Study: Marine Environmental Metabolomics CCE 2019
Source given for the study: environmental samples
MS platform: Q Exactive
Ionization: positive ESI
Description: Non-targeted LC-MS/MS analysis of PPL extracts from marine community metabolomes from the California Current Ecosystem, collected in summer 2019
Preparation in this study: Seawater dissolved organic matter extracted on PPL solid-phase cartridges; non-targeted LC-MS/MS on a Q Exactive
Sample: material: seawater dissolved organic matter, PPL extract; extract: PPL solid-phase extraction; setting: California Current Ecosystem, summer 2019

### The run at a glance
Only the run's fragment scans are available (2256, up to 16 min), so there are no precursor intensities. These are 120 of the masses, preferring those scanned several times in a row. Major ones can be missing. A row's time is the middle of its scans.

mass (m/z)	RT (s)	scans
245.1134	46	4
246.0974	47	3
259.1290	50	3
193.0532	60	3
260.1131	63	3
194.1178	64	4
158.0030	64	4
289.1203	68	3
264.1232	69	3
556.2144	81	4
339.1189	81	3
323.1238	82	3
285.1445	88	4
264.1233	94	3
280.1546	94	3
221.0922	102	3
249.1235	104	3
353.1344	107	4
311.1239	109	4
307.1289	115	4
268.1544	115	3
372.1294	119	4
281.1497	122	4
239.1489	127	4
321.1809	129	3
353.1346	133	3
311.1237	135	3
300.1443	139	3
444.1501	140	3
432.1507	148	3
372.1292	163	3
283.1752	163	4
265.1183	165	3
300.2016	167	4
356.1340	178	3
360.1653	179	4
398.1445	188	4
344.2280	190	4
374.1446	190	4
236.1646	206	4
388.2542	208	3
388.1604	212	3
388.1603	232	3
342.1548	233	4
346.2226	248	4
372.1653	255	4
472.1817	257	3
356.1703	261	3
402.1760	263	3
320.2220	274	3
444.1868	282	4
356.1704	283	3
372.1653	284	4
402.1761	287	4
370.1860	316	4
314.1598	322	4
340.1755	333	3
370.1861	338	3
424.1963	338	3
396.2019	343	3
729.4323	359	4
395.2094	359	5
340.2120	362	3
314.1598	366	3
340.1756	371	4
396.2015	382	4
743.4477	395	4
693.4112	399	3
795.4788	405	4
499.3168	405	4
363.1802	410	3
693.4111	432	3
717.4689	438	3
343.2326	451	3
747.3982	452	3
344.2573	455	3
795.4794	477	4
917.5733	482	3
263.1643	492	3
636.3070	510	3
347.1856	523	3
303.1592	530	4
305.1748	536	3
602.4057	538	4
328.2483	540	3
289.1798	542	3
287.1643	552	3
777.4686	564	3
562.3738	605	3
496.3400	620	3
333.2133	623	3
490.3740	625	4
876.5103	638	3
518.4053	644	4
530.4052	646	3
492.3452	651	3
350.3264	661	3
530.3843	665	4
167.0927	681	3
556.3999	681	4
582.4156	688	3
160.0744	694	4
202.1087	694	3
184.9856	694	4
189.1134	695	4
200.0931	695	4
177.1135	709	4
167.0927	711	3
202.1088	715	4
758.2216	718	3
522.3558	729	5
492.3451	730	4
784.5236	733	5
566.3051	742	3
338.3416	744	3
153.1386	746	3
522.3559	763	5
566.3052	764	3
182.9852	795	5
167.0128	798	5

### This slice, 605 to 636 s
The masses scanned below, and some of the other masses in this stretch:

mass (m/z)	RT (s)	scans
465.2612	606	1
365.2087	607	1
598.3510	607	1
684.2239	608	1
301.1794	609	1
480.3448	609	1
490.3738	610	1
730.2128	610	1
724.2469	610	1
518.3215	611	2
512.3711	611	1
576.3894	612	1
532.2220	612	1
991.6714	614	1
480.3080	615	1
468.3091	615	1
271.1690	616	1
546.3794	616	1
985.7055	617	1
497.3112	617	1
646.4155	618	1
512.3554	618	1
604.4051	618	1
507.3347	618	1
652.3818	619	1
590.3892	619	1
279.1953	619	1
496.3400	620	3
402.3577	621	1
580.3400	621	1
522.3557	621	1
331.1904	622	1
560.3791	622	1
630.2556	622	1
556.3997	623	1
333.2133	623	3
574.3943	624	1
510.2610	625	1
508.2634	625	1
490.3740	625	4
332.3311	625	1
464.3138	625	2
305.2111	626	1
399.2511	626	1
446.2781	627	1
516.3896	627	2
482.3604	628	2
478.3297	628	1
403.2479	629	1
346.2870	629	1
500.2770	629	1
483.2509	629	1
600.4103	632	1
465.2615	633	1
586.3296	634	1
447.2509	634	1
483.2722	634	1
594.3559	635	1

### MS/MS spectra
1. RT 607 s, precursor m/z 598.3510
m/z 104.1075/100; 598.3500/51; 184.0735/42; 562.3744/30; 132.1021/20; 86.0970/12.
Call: Tentative composition C31H53NO8P+.
Peak formulas, by exact mass:
86.0970 C5H12N+
104.1075 C5H14NO+
132.1021 C6H14NO2+
184.0735 C5H15NO4P+
598.3500 C31H53NO8P+ (precursor)

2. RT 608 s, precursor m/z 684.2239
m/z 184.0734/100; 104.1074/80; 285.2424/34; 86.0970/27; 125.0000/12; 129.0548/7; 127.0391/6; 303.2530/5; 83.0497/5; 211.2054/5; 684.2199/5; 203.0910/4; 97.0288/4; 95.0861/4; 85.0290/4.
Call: Low-mass fragments fit 129.0548 C6H9O3+, 127.0391 C6H7O3+, 104.1074 C5H14NO+, 86.0970 C5H12N+, 83.0497 C5H7O+. Ranked ion formulas (unconfirmed): C29H38N3O16+, score 0.17. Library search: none.

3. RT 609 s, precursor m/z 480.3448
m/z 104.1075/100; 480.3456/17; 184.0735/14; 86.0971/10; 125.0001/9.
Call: Composition C24H51NO6P+; not identified further. Confidence 1.00. Likely class: Glycerophospholipids.
Peak formulas, by exact mass:
86.0971 C5H12N+
104.1075 C5H14NO+
125.0001 C2H6O4P+
184.0735 C5H15NO4P+
480.3456 C24H51NO6P+ (precursor)

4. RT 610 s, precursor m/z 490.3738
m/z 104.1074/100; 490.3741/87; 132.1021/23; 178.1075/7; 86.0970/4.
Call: [M+H]+ of C26H51NO7; probably LDGCC 16:0, CCCCCCCCCCCCCCCC(=O)OCC(O)COC(OCC[N+](C)(C)C)C(=O)[O-] or a near isomer. Confidence 0.84.
Peak formulas, by exact mass:
86.0970 C5H12N+
104.1074 C5H14NO+
132.1021 C6H14NO2+
178.1075 C7H16NO4+
490.3741 C26H52NO7+ (precursor)

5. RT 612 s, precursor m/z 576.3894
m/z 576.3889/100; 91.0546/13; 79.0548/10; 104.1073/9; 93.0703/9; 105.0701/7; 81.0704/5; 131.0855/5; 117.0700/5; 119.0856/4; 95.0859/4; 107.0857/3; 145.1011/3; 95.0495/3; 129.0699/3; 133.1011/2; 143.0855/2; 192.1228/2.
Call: Composition C33H54NO7+; not identified further. Confidence 0.99.
Peak formulas, by exact mass:
79.0548 C6H7+
81.0704 C6H9+
91.0546 C7H7+
93.0703 C7H9+
95.0495 C6H7O+
95.0859 C7H11+
104.1073 C5H14NO+
105.0701 C8H9+
107.0857 C8H11+
117.0700 C9H9+
119.0856 C9H11+
129.0699 C10H9+
131.0855 C10H11+
143.0855 C11H11+
192.1228 C8H18NO4+
576.3889 C33H54NO7+ (precursor)

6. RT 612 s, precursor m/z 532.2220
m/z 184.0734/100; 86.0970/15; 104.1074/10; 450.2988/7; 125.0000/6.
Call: Low-mass fragments fit 104.1074 C5H14NO+, 86.0970 C5H12N+. No formula scored well. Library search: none.

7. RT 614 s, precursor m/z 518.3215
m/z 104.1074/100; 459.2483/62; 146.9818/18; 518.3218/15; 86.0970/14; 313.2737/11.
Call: [M+Na]+ of LPC 16:0, C24H50NO7P; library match, given at the level the spectrum supports. Compound class: lysophosphatidylcholine.
Peak formulas, by exact mass:
86.0970 C5H12N+
104.1074 C5H14NO+
146.9818 C2H5NaO4P+
313.2737 C19H37O3+
459.2483 C21H41NaO7P+
518.3218 C24H50NNaO7P+ (precursor)

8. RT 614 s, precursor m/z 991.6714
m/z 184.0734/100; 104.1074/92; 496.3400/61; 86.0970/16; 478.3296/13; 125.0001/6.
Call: Elutes with scan 7, and together they fit one molecule, C24H50NO7P, as [M+Na]+ there and [2M+H]+ here. That would make the ion C48H101N2O14P2+.
Peak formulas, by exact mass:
86.0970 C5H12N+
104.1074 C5H14NO+
125.0001 C2H6O4P+
184.0734 C5H15NO4P+
478.3296 C24H49NO6P+

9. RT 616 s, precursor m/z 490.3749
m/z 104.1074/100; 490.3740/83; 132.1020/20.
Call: [M+H]+ of C26H51NO7; probably LDGCC 16:0, CCCCCCCCCCCCCCCC(=O)OCC(O)COC(OCC[N+](C)(C)C)C(=O)[O-] or a near isomer. Confidence 0.84.
Peak formulas, by exact mass:
104.1074 C5H14NO+
132.1020 C6H14NO2+
490.3740 C26H52NO7+ (precursor)

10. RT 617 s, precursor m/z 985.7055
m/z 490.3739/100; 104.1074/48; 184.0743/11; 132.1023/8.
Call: Low-mass fragments fit 132.1023 C6H14NO2+, 104.1074 C5H14NO+. No formula scored well. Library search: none.

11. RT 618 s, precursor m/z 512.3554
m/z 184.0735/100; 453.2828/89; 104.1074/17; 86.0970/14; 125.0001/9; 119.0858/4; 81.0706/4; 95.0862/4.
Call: Precursor loses C3H9N to 453.2828. Low-mass fragments fit 104.1074 C5H14NO+, 86.0970 C5H12N+. Ranked ion formulas (unconfirmed): C26H51NNaO7+, score 0.21. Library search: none.

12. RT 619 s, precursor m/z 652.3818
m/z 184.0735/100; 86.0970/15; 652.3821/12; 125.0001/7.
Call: Tentative composition C31H59NO11P+.
Peak formulas, by exact mass:
86.0970 C5H12N+
125.0001 C2H6O4P+
184.0735 C5H15NO4P+
652.3821 C31H59NO11P+ (precursor)

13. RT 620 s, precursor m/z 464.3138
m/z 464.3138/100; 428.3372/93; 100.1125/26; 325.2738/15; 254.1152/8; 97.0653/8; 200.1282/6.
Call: Low-mass fragments fit 100.1125 C6H14N+, 97.0653 C6H9O+. No formula scored well. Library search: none.

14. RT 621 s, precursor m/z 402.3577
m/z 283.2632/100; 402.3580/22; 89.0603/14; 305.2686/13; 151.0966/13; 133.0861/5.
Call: Tentative composition C23H48NO4+. Confidence 0.74.
Peak formulas, by exact mass:
151.0966 C6H15O4+
283.2632 C18H35O2+
402.3580 C23H48NO4+ (precursor)

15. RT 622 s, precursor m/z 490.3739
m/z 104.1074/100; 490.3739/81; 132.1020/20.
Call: [M+H]+ of C26H51NO7; probably LDGCC 16:0, CCCCCCCCCCCCCCCC(=O)OCC(O)COC(OCC[N+](C)(C)C)C(=O)[O-] or a near isomer. Confidence 0.84.
Peak formulas, by exact mass:
104.1074 C5H14NO+
132.1020 C6H14NO2+
490.3739 C26H52NO7+ (precursor)

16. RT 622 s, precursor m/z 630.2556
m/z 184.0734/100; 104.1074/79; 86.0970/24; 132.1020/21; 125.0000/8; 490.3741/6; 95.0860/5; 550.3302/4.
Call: Low-mass fragments fit 132.1020 C6H14NO2+, 104.1074 C5H14NO+, 86.0970 C5H12N+. Ranked ion formulas (unconfirmed): C32H40NO12+, score 0.32. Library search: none.

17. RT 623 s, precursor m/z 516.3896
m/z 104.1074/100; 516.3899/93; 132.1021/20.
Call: [M+H]+ of C28H53NO7; a weak lead is LDGCC 18:1, CCCCCCCCC=CCCCCCCCC(=O)OCC(O)COC(OCC[N+](C)(C)C)C(=O)[O-] or something close to it. Confidence 0.63.
Peak formulas, by exact mass:
104.1074 C5H14NO+
132.1021 C6H14NO2+
516.3899 C28H54NO7+ (precursor)

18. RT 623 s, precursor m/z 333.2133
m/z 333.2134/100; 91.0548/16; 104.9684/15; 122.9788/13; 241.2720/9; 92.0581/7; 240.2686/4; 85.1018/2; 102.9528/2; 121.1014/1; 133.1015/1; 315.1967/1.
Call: Low-mass fragments fit 91.0548 C7H7+, 85.1018 C6H13+. No formula scored well. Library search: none.

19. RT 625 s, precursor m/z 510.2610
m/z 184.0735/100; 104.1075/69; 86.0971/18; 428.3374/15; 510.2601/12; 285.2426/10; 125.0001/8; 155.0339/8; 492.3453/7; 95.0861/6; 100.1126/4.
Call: Low-mass fragments fit 104.1075 C5H14NO+, 95.0861 C7H11+, 86.0971 C5H12N+. No formula scored well. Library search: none.

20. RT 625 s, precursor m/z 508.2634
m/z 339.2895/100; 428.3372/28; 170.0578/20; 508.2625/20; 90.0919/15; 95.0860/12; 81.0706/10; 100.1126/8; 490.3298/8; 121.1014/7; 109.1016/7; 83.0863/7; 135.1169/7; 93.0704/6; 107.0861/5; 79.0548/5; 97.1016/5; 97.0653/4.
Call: Low-mass fragments fit 135.1169 C10H15+, 121.1014 C9H13+, 109.1016 C8H13+, 100.1126 C6H14N+, 95.0860 C7H11+, 93.0704 C7H9+, 90.0919 C4H12NO+, 83.0863 C6H11+, 81.0706 C6H9+. Ranked ion formulas (unconfirmed): C21H44NNaO9P+, score 0.27; C23H39N3NaO8+, score 0.13. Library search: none.

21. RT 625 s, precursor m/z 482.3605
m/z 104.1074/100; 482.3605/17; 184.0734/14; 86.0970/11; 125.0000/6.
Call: Probably LPC O-16:0, C24H52NO6P, as [M+H]+. Confidence 0.84.
Peak formulas, by exact mass:
86.0970 C5H12N+
104.1074 C5H14NO+
125.0000 C2H6O4P+
184.0734 C5H15NO4P+
482.3605 C24H53NO6P+ (precursor)

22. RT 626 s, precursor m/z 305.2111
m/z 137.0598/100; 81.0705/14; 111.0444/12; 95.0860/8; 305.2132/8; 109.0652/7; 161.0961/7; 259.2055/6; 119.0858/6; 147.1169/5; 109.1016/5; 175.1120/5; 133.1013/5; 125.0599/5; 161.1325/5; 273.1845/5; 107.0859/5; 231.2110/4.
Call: Composition C19H29O3+; not identified further. Confidence 0.98.
Peak formulas, by exact mass:
81.0705 C6H9+
95.0860 C7H11+
107.0859 C8H11+
109.0652 C7H9O+
109.1016 C8H13+
111.0444 C6H7O2+
119.0858 C9H11+
125.0599 C7H9O2+
137.0598 C8H9O2+
147.1169 C11H15+
161.0961 C11H13O+
161.1325 C12H17+
175.1120 C12H15O+
231.2110 C17H27+
305.2132 C19H29O3+ (precursor)

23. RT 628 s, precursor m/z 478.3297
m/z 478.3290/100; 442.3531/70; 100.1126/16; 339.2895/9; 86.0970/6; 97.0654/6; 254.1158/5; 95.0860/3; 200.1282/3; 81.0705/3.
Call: Tentative composition C24H49NO6P+. This ion alone may not settle the call.

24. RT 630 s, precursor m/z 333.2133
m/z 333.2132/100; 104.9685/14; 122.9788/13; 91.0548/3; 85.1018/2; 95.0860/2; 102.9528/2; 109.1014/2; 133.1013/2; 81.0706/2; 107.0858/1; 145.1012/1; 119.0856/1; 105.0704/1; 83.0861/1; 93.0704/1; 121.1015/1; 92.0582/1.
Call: Low-mass fragments fit 121.1015 C9H13+, 119.0856 C9H11+, 109.1014 C8H13+, 107.0858 C8H11+, 105.0704 C8H9+, 95.0860 C7H11+, 93.0704 C7H9+, 91.0548 C7H7+, 85.1018 C6H13+, 83.0861 C6H11+, 81.0706 C6H9+. No formula scored well. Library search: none.

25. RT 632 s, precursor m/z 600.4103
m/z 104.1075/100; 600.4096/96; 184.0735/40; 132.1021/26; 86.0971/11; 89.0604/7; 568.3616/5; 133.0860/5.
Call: Low-mass fragments fit 132.1021 C6H14NO2+, 104.1075 C5H14NO+, 89.0604 C4H9O2+, 86.0971 C5H12N+. No formula scored well. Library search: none.

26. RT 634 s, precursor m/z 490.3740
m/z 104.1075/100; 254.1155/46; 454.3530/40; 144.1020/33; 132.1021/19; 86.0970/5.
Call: Low-mass fragments fit 144.1020 C7H14NO2+, 132.1021 C6H14NO2+, 104.1075 C5H14NO+. Ranked ion formulas (unconfirmed): C26H52NO7+, score 0.82. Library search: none.

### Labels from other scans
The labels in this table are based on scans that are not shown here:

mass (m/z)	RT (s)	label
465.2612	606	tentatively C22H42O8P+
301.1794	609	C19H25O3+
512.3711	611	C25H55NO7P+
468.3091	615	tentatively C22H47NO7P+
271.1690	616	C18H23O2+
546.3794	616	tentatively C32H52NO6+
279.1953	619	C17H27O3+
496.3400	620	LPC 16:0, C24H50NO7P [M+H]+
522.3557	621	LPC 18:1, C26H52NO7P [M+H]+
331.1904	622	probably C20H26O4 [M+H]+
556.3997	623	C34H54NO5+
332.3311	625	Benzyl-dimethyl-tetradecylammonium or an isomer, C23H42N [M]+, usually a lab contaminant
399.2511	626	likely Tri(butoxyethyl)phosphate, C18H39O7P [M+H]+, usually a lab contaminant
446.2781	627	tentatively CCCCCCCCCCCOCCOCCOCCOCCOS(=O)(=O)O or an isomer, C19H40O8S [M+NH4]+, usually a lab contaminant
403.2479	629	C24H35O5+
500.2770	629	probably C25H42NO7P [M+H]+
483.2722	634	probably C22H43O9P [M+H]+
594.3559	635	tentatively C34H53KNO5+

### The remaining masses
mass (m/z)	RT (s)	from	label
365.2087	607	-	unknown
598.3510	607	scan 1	tentatively C31H53NO8P+
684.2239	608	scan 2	unknown
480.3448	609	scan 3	C24H51NO6P+
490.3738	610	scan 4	likely LDGCC 16:0 or an isomer, C26H51NO7 [M+H]+
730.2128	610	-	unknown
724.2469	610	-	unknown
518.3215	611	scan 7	putatively LPC 16:0, C24H50NO7P [M+Na]+
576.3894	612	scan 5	C33H54NO7+
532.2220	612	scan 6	unknown
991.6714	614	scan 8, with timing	probably [2M+H]+ of the molecule that gives 518.3215 (putatively LPC 16:0)
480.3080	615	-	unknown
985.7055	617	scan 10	unknown
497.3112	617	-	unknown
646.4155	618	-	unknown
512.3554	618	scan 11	unknown
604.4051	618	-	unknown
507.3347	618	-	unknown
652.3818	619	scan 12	tentatively C31H59NO11P+
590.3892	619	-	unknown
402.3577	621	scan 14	tentatively C23H48NO4+
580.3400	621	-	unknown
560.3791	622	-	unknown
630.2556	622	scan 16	unknown
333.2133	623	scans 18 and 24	unknown
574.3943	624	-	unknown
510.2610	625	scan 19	unknown
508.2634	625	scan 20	unknown
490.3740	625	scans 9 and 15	likely LDGCC 16:0 or an isomer, C26H51NO7 [M+H]+
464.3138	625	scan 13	unknown
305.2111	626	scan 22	C19H29O3+
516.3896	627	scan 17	tentatively LDGCC 18:1 or an isomer, C28H53NO7 [M+H]+
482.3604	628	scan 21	likely LPC O-16:0, C24H52NO6P [M+H]+
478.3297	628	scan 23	tentatively C24H49NO6P+
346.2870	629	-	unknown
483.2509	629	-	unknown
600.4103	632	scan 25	unknown
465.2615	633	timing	probably [M+H-H2O]+ of the molecule that gives 483.2722 (C22H43O9P)
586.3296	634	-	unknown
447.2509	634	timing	probably [M+H-2H2O]+ of the molecule that gives 483.2722 (C22H43O9P)

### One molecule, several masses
- At 611 s, 2 masses probably come from one molecule, putatively LPC 16:0 (C24H50NO7P): 518.3215 [M+Na]+ and 991.6714 [2M+H]+.
- At 634 s, 3 masses probably come from one molecule, C22H43O9P: 483.2722 [M+H]+, 465.2615 [M+H-H2O]+ and 447.2509 [M+H-2H2O]+.